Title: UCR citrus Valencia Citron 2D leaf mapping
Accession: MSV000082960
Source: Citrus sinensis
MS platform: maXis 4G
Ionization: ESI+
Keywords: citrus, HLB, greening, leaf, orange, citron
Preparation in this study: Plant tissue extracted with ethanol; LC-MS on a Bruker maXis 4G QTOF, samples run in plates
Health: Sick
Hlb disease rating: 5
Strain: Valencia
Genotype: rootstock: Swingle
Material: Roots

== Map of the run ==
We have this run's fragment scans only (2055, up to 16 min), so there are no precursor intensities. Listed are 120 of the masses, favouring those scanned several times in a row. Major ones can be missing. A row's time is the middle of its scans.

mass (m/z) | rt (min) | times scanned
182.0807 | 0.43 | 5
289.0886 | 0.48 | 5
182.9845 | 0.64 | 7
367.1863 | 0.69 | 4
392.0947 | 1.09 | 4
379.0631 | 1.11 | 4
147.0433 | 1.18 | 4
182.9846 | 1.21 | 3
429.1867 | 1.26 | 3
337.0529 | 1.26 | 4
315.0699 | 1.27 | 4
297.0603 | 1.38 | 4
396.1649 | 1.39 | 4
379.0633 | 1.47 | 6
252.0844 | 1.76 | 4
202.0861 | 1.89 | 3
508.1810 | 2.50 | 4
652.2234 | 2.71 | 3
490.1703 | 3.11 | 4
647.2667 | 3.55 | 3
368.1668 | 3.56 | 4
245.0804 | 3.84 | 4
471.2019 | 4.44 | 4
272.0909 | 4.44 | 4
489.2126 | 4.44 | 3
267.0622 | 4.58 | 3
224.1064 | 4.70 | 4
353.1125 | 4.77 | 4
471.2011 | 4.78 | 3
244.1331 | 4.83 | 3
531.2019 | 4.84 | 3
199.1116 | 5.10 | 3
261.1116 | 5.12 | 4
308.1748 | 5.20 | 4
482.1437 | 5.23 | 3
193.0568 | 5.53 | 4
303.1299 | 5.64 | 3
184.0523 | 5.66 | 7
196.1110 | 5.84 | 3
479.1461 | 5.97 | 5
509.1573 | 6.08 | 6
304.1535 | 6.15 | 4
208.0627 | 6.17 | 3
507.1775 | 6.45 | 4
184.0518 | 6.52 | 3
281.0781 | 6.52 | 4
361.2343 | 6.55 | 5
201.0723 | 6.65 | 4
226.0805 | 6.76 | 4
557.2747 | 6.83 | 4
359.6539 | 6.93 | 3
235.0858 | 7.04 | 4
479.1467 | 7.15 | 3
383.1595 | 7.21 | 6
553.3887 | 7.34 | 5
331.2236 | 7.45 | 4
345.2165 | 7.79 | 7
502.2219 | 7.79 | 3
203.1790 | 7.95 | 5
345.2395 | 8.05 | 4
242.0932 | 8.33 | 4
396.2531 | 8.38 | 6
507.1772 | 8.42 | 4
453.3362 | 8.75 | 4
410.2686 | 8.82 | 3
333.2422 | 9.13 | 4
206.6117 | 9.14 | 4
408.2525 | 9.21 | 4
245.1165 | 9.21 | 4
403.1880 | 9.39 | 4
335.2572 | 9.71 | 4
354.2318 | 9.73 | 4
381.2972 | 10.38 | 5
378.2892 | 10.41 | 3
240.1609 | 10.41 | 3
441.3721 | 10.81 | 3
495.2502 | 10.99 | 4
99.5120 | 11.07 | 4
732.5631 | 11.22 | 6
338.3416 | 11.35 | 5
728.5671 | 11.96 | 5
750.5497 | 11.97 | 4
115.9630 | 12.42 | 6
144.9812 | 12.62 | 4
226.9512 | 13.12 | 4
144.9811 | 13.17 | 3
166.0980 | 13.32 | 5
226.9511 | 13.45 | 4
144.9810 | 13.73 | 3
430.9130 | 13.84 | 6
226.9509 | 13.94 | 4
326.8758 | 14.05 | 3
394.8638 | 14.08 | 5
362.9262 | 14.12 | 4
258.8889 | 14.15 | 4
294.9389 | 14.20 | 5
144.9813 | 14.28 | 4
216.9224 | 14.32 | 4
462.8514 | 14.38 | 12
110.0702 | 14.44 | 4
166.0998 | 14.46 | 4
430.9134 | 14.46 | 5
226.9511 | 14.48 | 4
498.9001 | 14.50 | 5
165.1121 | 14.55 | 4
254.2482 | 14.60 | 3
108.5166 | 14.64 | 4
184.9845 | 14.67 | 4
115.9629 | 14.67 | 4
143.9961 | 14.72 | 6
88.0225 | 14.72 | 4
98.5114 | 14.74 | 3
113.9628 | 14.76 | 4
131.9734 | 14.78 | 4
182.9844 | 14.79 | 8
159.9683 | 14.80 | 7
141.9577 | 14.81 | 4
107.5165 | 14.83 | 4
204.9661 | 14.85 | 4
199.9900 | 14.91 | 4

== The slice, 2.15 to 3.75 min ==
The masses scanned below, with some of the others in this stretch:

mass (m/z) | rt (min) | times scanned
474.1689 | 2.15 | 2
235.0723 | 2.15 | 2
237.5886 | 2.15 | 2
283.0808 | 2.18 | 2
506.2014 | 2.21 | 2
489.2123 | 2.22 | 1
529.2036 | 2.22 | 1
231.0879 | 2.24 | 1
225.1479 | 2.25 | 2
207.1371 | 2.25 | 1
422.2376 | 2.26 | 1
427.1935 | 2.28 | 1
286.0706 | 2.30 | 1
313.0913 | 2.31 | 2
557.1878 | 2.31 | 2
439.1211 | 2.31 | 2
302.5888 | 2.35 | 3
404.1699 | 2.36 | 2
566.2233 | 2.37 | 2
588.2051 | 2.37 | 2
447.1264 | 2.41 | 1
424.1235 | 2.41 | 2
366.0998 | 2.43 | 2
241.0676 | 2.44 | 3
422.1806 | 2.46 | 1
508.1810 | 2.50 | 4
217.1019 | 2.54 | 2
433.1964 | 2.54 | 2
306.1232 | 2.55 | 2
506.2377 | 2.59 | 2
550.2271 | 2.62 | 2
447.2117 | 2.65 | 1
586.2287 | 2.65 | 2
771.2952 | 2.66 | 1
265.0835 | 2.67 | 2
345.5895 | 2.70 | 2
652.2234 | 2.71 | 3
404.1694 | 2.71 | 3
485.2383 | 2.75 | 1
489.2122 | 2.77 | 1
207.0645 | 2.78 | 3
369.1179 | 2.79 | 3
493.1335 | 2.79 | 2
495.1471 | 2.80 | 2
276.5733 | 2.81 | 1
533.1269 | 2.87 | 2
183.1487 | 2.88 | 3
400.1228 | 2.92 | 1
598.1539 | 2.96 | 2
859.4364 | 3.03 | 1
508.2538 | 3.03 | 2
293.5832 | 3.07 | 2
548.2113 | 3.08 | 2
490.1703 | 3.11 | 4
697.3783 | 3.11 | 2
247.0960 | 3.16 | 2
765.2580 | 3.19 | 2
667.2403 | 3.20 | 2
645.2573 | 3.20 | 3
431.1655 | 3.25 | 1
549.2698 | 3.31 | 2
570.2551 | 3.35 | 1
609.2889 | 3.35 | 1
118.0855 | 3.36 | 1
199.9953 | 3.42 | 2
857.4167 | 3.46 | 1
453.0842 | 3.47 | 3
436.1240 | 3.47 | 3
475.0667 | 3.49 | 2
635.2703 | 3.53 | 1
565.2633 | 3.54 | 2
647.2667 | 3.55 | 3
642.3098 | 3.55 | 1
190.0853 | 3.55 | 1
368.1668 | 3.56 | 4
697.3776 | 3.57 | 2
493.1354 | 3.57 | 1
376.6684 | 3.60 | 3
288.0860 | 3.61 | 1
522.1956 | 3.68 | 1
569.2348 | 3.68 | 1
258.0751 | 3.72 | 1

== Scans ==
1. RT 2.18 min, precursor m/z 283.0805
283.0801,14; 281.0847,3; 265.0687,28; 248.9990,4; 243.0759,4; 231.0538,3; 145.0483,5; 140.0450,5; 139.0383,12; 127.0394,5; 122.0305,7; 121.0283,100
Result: The ion is C13H15O7+. Estimated probability 1.00.
Annotated peaks: 121.0283 C7H5O2+ (C6H10O5 lost); 127.0394 C6H7O3+ (C7H8O4 lost); 139.0383 C7H7O3+ (C6H8O4 lost); 145.0483 C6H9O4+ (C7H6O3 lost); 265.0687 C13H13O6+ (H2O lost); 283.0801 C13H15O7+ precursor

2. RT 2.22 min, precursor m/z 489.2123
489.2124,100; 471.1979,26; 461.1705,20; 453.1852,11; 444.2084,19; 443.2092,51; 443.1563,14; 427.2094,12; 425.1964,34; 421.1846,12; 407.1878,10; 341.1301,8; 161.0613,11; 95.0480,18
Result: Ion formula probably C26H33O9+. Estimated probability 0.84.
Annotated peaks: 95.0480 C6H7O+; 407.1878 C25H27O5+; 421.1846 C22H29O8+ (C4H4O lost); 425.1964 C25H29O6+ (CH2O2 + H2O lost); 427.2094 C25H31O6+ (CH2O3 lost); 443.2092 C25H31O7+ (CH2O2 lost); 471.1979 C26H31O8+ (H2O lost); 489.2124 C26H33O9+ precursor
Chance of each structure for C26H32O9 [M+H]+: Ichangin, CC(C)(O)C1CC(=O)C2(C)C(CCC3(C)C(c4ccoc4)OC(=O)C4OC432)C12COC(=O)CC2O, p=15%; Limonoate A-ring-lactone, CC1(C)OC2CC(=O)OCC23C1CC(=O)C1(C)C3CCC(C)(C(O)c2ccoc2)C12OC2C(=O)O, p=6%; other, p=79%

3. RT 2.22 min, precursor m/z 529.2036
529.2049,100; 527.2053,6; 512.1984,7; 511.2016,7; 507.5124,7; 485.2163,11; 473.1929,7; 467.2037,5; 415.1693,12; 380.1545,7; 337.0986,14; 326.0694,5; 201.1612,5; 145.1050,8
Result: Ion formula probably C26H34NaO10+. A better scan would help confirm this.

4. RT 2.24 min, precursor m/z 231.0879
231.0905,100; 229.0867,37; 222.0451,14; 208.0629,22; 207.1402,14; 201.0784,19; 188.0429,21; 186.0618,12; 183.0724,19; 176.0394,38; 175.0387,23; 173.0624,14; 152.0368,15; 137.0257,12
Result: Neutral losses: CH2O to 201.0784.

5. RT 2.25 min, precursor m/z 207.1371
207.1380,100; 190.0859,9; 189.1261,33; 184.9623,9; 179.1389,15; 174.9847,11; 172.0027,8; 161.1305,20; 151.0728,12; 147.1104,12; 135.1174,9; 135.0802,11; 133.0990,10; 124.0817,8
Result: The ion is C13H19O2+. A better scan would help confirm this.

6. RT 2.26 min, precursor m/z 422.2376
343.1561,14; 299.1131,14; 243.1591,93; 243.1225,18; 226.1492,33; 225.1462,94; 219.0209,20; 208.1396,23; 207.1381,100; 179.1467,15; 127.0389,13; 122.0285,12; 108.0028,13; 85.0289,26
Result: The ion is C19H36NO9+. A better scan would help confirm this.

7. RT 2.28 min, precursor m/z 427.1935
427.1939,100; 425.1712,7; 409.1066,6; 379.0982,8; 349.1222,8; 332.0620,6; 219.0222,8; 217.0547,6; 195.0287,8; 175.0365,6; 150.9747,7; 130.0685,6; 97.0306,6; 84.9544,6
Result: The ion is C19H32NaO9+. This ion alone may not settle the call.

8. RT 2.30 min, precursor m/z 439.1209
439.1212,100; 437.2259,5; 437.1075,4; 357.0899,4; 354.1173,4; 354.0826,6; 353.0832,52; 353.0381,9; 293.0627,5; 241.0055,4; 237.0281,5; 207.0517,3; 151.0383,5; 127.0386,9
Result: Ion C18H24NaO11+, likely [M+Na]+ of C18H24O11; structure open. Estimated probability 0.90. Class: Tannins. A better scan would help confirm this.
Annotated peaks: 127.0386 C6H7O3+; 151.0383 C8H7O3+; 293.0627 C12H14NaO7+ (C6H10O4 lost); 439.1212 C18H24NaO11+ precursor
Chance of each structure for C18H24O11 [M+Na]+: COc1cc(C(=O)OCC2OC(OC(C)(C)C(=O)O)C(O)C(O)C2O)ccc1O (in silico), p=17%; other, p=83%

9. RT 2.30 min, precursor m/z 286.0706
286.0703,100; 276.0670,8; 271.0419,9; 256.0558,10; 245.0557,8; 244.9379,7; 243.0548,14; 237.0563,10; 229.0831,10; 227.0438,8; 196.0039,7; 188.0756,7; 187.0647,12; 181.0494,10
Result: The ion is C15H12NO5+. A better scan would help confirm this.

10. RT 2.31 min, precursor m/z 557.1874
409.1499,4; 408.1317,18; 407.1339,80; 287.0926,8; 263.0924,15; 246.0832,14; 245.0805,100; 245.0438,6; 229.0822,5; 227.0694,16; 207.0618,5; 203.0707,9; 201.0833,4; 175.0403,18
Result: Ion C25H33O14+, likely [M+H]+ of C25H32O14; structure open. Estimated probability 0.96. Class: Coumarins and derivatives.
Annotated peaks: 175.0403 C10H7O3+; 203.0707 C12H11O3+; 227.0694 C14H11O3+; 245.0438 C13H9O5+; 245.0805 C14H13O4+; 263.0924 C14H15O5+; 287.0926 C16H15O5+; 407.1339 C20H23O9+ (C5H10O5 lost); 409.1499 C20H25O9+ (C5H8O5 lost)
Chance of each structure for C25H32O14 [M+H]+: CC1(C)Oc2ccc3ccc(=O)oc3c2C(OC2OCC(O)C(O)C2O)C1OC1OC(CO)C(O)C(O)C1O (in silico), p=9%; CC1(C)Oc2ccc3ccc(=O)oc3c2C(O)C1OC1OC(COC2OCC(O)(CO)C2O)C(O)C(O)C1O, p=7%; CC(C)(OC1OC(COC2OCC(O)(CO)C2O)C(O)C(O)C1O)C1Oc2ccc3ccc(=O)oc3c2C1O, p=5%; other, p=79%

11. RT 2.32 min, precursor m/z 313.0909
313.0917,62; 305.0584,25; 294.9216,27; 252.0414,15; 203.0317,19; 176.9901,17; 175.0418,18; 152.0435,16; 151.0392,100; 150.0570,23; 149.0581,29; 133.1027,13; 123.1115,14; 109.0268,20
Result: Ion formula probably C14H17O8+. A better scan would help confirm this. Much of the strong signal is not assigned to this ion.

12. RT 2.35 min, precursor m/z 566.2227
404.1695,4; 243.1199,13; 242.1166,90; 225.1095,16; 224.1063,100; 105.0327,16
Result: Ion C27H36NO12+, likely [M+H]+ of C27H35NO12; structure open. Estimated probability 0.90.
Annotated peaks: 105.0327 C7H5O+; 224.1063 C15H14NO+; 242.1166 C15H16NO2+; 404.1695 C21H26NO7+ (C6H10O5 lost)

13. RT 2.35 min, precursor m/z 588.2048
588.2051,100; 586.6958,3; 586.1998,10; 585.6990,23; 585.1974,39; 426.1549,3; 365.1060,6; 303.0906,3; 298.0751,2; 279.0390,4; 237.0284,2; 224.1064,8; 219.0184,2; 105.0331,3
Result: Appears at about the same time as scan 12, and together they fit one molecule, C27H35NO12, as [M+H]+ there and [M+Na]+ here. That would make the ion C27H35NNaO12+.

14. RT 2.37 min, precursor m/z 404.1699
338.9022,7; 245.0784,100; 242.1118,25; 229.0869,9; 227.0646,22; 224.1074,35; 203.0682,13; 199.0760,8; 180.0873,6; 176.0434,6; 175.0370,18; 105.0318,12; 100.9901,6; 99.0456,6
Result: The ion is C21H26NO7+. Estimated probability 0.97.
Annotated peaks: 180.0873 C6H14NO5+; 199.0760 C13H11O2+; 203.0682 C12H11O3+; 224.1074 C15H14NO+ (C6H12O6 lost); 229.0869 C14H13O3+ (C7H13NO4 lost); 245.0784 C14H13O4+ (C7H13NO3 lost)

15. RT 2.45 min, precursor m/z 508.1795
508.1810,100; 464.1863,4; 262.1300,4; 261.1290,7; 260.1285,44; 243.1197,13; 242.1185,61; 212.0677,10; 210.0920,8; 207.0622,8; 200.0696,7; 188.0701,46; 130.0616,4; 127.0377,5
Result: Ion C24H30NO11+, likely [M+H]+ of C24H29NO11; structure open. Estimated probability 0.90. Class: Quinolines and derivatives.
Annotated peaks: 127.0377 C6H7O3+; 188.0701 C11H10NO2+; 200.0696 C12H10NO2+; 210.0920 C14H12NO+; 242.1185 C15H16NO2+; 260.1285 C15H18NO3+; 262.1300 C11H20NO6+; 508.1810 C24H30NO11+ precursor

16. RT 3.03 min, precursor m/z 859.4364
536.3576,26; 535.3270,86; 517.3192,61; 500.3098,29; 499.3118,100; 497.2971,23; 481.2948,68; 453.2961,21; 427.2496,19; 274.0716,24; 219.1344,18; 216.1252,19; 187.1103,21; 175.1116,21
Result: Ion formula probably C42H67O18+. Estimated probability 0.57.
Annotated peaks: 175.1116 C12H15O+; 187.1103 C13H15O+; 453.2961 C29H41O4+; 481.2948 C30H41O5+; 497.2971 C23H45O11+; 499.3118 C23H47O11+; 535.3270 C30H47O8+

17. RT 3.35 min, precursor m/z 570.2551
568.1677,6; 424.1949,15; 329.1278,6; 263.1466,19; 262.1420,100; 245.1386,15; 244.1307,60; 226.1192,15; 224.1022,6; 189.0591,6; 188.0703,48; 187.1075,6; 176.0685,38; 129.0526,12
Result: Ion C27H40NO12+, likely [M+H]+ of C27H39NO12; structure open. Estimated probability 0.92.
Annotated peaks: 188.0703 C11H10NO2+; 245.1386 C12H21O5+; 262.1420 C15H20NO3+; 424.1949 C21H30NO8+ (C6H10O4 lost)

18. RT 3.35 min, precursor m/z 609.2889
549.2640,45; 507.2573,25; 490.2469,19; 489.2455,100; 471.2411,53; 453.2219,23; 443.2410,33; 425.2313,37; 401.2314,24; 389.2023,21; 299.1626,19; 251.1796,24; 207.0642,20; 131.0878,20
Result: Ion formula probably C31H45O12+. A better scan would help confirm this. Estimated probability 0.78.
Annotated peaks: 207.0642 C11H11O4+; 251.1796 C19H23+; 299.1626 C19H23O3+; 389.2023 C15H33O11+; 401.2314 C24H33O5+; 425.2313 C26H33O5+ (C5H12O7 lost); 443.2410 C26H35O6+ (C5H10O6 lost); 489.2455 C27H37O8+ (C4H8O4 lost); 507.2573 C27H39O9+ (C4H6O3 lost); 549.2640 C29H41O10+ (C2H4O2 lost)

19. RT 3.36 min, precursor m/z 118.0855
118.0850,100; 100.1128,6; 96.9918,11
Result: Ion formula probably C5H12NO2+.

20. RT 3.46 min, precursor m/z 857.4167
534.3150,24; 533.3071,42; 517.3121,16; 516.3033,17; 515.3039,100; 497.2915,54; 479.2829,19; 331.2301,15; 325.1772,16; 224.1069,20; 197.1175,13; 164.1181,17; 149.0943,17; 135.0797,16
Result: Ion formula probably C42H65O18+. Estimated probability 0.83.
Annotated peaks: 135.0797 C9H11O+; 197.1175 C11H17O3+; 325.1772 C21H25O3+; 517.3121 C30H45O7+; 533.3071 C30H45O8+

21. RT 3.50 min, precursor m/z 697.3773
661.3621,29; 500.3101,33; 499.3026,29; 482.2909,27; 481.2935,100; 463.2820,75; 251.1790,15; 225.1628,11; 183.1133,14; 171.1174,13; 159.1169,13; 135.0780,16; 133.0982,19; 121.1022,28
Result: The ion is C36H57O13+. A better scan would help confirm this. Much of the strong signal is not assigned to this ion.

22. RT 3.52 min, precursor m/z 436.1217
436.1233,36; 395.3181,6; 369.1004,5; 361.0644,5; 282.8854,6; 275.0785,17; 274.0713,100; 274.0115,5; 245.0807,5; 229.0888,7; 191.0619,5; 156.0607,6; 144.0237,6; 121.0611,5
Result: The ion is C20H22NO10+. A better scan would help confirm this. Estimated probability 0.90.
Annotated peaks: 245.0807 C14H13O4+ (C6H9NO6 lost); 274.0713 C14H12NO5+ (C6H10O5 lost); 436.1233 C20H22NO10+ precursor

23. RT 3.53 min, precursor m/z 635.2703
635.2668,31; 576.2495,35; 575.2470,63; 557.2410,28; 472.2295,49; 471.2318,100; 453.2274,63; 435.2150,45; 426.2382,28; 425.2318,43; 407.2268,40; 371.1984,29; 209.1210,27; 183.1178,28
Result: Neutral losses: C2H4O2 to 575.2470.

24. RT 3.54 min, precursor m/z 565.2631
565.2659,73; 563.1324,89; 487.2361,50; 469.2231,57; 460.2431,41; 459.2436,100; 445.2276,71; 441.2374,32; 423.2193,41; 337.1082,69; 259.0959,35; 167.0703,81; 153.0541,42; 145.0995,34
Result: Ion formula probably C29H41O11+. Estimated probability 0.51.
Annotated peaks: 153.0541 C8H9O3+; 167.0703 C9H11O3+; 259.0959 C15H15O4+; 469.2231 C27H33O7+; 487.2361 C27H35O8+ (C2H6O3 lost); 565.2659 C29H41O11+ precursor

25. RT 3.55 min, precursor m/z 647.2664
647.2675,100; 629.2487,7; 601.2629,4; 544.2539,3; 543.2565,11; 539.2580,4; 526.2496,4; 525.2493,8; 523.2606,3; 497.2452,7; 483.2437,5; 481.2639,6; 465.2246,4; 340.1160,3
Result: Ion formula probably C31H44NaO13+. Estimated probability 0.73.
Annotated peaks: 539.2580 C29H40NaO8+ (C2H4O5 lost); 601.2629 C30H42NaO11+ (CH2O2 lost); 647.2675 C31H44NaO13+ precursor

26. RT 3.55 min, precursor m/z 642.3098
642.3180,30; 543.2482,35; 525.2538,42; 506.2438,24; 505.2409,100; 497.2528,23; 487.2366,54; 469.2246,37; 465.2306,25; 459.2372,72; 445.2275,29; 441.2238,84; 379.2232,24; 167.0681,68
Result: Ion formula probably C31H48NO13+. This ion alone may not settle the call. Estimated probability 0.72.
Annotated peaks: 445.2275 C18H37O12+ (C13H11NO lost); 459.2372 C26H35O7+ (C5H13NO6 lost); 469.2246 C20H37O12+ (C11H11NO lost); 487.2366 C20H39O13+ (C11H9N lost); 497.2528 C29H37O7+; 505.2409 C27H37O9+ (C4H11NO4 lost); 525.2538 C23H41O13+ (C8H7N lost); 642.3180 C31H48NO13+ precursor

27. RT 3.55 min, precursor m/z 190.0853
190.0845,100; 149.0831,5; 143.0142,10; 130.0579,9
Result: Ion formula probably C11H12NO2+. A better scan would help confirm this.

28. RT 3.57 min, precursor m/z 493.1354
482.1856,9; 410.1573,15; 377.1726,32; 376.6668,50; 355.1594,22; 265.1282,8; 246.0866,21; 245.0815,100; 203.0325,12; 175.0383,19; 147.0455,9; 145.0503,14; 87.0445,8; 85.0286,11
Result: Ion formula probably C23H25O12+. Estimated probability 0.54.
Annotated peaks: 85.0286 C4H5O2+; 87.0445 C4H7O2+; 145.0503 C6H9O4+; 175.0383 C10H7O3+; 203.0325 C11H7O4+; 245.0815 C14H13O4+

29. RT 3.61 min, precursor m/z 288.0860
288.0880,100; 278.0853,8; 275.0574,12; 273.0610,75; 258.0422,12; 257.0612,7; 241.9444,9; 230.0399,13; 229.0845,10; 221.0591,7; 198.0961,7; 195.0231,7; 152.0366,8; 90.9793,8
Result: Ion C15H14NO5+, likely [M+H]+ of C15H13NO5; structure open. Estimated probability 0.72. Class: Quinolines and derivatives.
Annotated peaks: 229.0845 C14H13O3+ (CHNO2 lost); 288.0880 C15H14NO5+ precursor
Chance of each structure for C15H13NO5 [M+H]+: Citrusinine II, COc1c(O)cc(O)c2c(=O)c3cccc(O)c3n(C)c12, p=13%; Grandisine III, COc1c(O)ccc2c(=O)c3c(O)cc(O)cc3n(C)c12, p=5%; other, p=82%

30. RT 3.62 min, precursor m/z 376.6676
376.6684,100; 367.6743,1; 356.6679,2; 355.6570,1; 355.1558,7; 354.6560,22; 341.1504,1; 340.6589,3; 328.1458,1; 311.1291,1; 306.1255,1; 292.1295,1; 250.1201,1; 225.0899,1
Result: Likely inorganic or metal-containing ion. Estimated probability 0.80.

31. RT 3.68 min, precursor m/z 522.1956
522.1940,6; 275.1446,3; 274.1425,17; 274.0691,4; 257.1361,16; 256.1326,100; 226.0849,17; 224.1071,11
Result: Ion formula probably C25H32NO11+. Estimated probability 0.79.
Annotated peaks: 224.1071 C15H14NO+; 226.0849 C14H12NO2+; 256.1326 C16H18NO2+; 274.1425 C16H20NO3+; 522.1940 C25H32NO11+ precursor

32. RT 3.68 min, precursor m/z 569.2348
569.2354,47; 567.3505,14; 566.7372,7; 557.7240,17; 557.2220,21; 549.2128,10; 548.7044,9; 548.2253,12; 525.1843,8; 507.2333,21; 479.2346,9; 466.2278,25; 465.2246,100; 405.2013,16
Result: Ion formula probably C29H38NaO10+. Estimated probability 0.57.
Annotated peaks: 405.2013 C24H30NaO4+ (C5H8O6 lost); 507.2333 C28H36NaO7+ (CH2O3 lost); 569.2354 C29H38NaO10+ precursor

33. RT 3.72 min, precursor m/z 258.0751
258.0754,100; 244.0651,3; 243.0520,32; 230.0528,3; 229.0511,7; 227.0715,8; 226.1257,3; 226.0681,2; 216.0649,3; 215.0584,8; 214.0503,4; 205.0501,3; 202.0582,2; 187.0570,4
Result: Ion formula probably C14H12NO4+. A better scan would help confirm this. Estimated probability 0.80.
Annotated peaks: 205.0501 C11H9O4+ (C3H3N lost); 214.0503 C12H8NO3+ (C2H4O lost); 216.0649 C12H10NO3+ (C2H2O lost); 229.0511 C13H9O4+ (CH3N lost); 258.0754 C14H12NO4+ precursor

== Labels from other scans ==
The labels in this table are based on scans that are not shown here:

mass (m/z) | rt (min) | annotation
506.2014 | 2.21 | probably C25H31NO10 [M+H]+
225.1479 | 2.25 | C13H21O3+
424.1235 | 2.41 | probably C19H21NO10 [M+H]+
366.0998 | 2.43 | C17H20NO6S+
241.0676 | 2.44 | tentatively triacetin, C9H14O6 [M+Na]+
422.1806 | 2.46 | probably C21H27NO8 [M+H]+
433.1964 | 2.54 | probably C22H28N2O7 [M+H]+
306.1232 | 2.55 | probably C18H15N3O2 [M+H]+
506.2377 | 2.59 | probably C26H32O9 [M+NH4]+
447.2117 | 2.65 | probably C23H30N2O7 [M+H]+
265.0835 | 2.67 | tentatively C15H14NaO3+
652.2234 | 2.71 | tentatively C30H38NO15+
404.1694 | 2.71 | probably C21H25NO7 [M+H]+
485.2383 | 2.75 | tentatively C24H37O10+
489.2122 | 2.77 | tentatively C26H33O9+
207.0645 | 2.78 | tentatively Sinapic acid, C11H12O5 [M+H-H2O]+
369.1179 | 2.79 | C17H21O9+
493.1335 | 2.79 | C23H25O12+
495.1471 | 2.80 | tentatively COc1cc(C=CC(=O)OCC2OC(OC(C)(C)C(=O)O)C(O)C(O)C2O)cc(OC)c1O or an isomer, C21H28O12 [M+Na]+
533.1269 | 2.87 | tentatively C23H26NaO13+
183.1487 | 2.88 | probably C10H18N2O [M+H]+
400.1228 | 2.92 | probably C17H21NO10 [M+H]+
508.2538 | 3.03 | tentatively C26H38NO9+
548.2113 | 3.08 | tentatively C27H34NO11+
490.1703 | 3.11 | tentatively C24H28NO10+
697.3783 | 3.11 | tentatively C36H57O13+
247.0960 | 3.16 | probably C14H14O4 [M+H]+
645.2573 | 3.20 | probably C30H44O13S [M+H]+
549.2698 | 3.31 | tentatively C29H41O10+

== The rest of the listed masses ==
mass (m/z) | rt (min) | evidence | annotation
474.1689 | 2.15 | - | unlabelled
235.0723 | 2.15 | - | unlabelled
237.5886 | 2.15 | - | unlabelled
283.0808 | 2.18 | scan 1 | C13H15O7+
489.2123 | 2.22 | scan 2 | tentatively C26H33O9+
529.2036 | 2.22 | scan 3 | tentatively C26H34NaO10+
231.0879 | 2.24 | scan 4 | unlabelled
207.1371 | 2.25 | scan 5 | probably C13H19O2+
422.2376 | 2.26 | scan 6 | probably C19H36NO9+
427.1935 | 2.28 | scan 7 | probably C19H32NaO9+
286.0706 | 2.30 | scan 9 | probably C15H12NO5+
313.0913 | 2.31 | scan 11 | tentatively C14H17O8+ (the spectrum may be mixed)
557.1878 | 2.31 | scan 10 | probably C25H32O14 [M+H]+
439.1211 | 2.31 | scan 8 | probably C18H24O11 [M+Na]+
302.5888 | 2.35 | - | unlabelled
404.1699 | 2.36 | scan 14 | C21H26NO7+
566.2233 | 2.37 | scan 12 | probably C27H35NO12 [M+H]+
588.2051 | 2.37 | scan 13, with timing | probably [M+Na]+ of the molecule that gives 566.2233 (C27H35NO12)
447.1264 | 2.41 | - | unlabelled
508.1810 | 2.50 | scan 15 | probably C24H29NO11 [M+H]+
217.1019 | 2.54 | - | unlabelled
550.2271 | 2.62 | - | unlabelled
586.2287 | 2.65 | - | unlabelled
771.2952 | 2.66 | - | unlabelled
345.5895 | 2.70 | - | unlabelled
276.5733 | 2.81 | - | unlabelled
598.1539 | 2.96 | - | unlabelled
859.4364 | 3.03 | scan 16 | tentatively C42H67O18+
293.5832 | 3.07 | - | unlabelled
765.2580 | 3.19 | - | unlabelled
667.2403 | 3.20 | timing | probably [M+Na]+ of the molecule that gives 645.2573 (C30H44O13S)
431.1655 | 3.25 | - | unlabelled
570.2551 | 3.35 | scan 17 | probably C27H39NO12 [M+H]+
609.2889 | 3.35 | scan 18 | tentatively C31H45O12+
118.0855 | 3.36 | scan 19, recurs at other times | tentatively C5H12NO2+ (perhaps background, or a peak's tail)
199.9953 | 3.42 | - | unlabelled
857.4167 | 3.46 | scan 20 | tentatively C42H65O18+
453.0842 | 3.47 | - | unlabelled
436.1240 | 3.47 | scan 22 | probably C20H22NO10+
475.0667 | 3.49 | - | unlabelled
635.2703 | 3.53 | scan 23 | unlabelled
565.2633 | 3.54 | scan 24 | tentatively C29H41O11+
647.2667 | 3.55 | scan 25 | tentatively C31H44NaO13+
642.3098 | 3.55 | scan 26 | tentatively C31H48NO13+
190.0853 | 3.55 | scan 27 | tentatively C11H12NO2+
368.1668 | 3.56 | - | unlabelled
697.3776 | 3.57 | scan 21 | probably C36H57O13+ (the spectrum may be mixed)
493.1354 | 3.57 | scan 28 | tentatively C23H25O12+
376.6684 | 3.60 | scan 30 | probably an inorganic or metal-containing ion
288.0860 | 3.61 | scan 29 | probably C15H13NO5 [M+H]+
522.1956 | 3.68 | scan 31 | tentatively C25H32NO11+
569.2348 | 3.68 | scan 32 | tentatively C29H38NaO10+
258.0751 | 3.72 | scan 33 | tentatively C14H12NO4+

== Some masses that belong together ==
- At 2.37 min, 2 masses probably come from one molecule, C27H35NO12: 566.2233 [M+H]+ and 588.2051 [M+Na]+.
- At 3.20 min, 2 masses probably come from one molecule, C30H44O13S: 645.2573 [M+H]+ and 667.2403 [M+Na]+.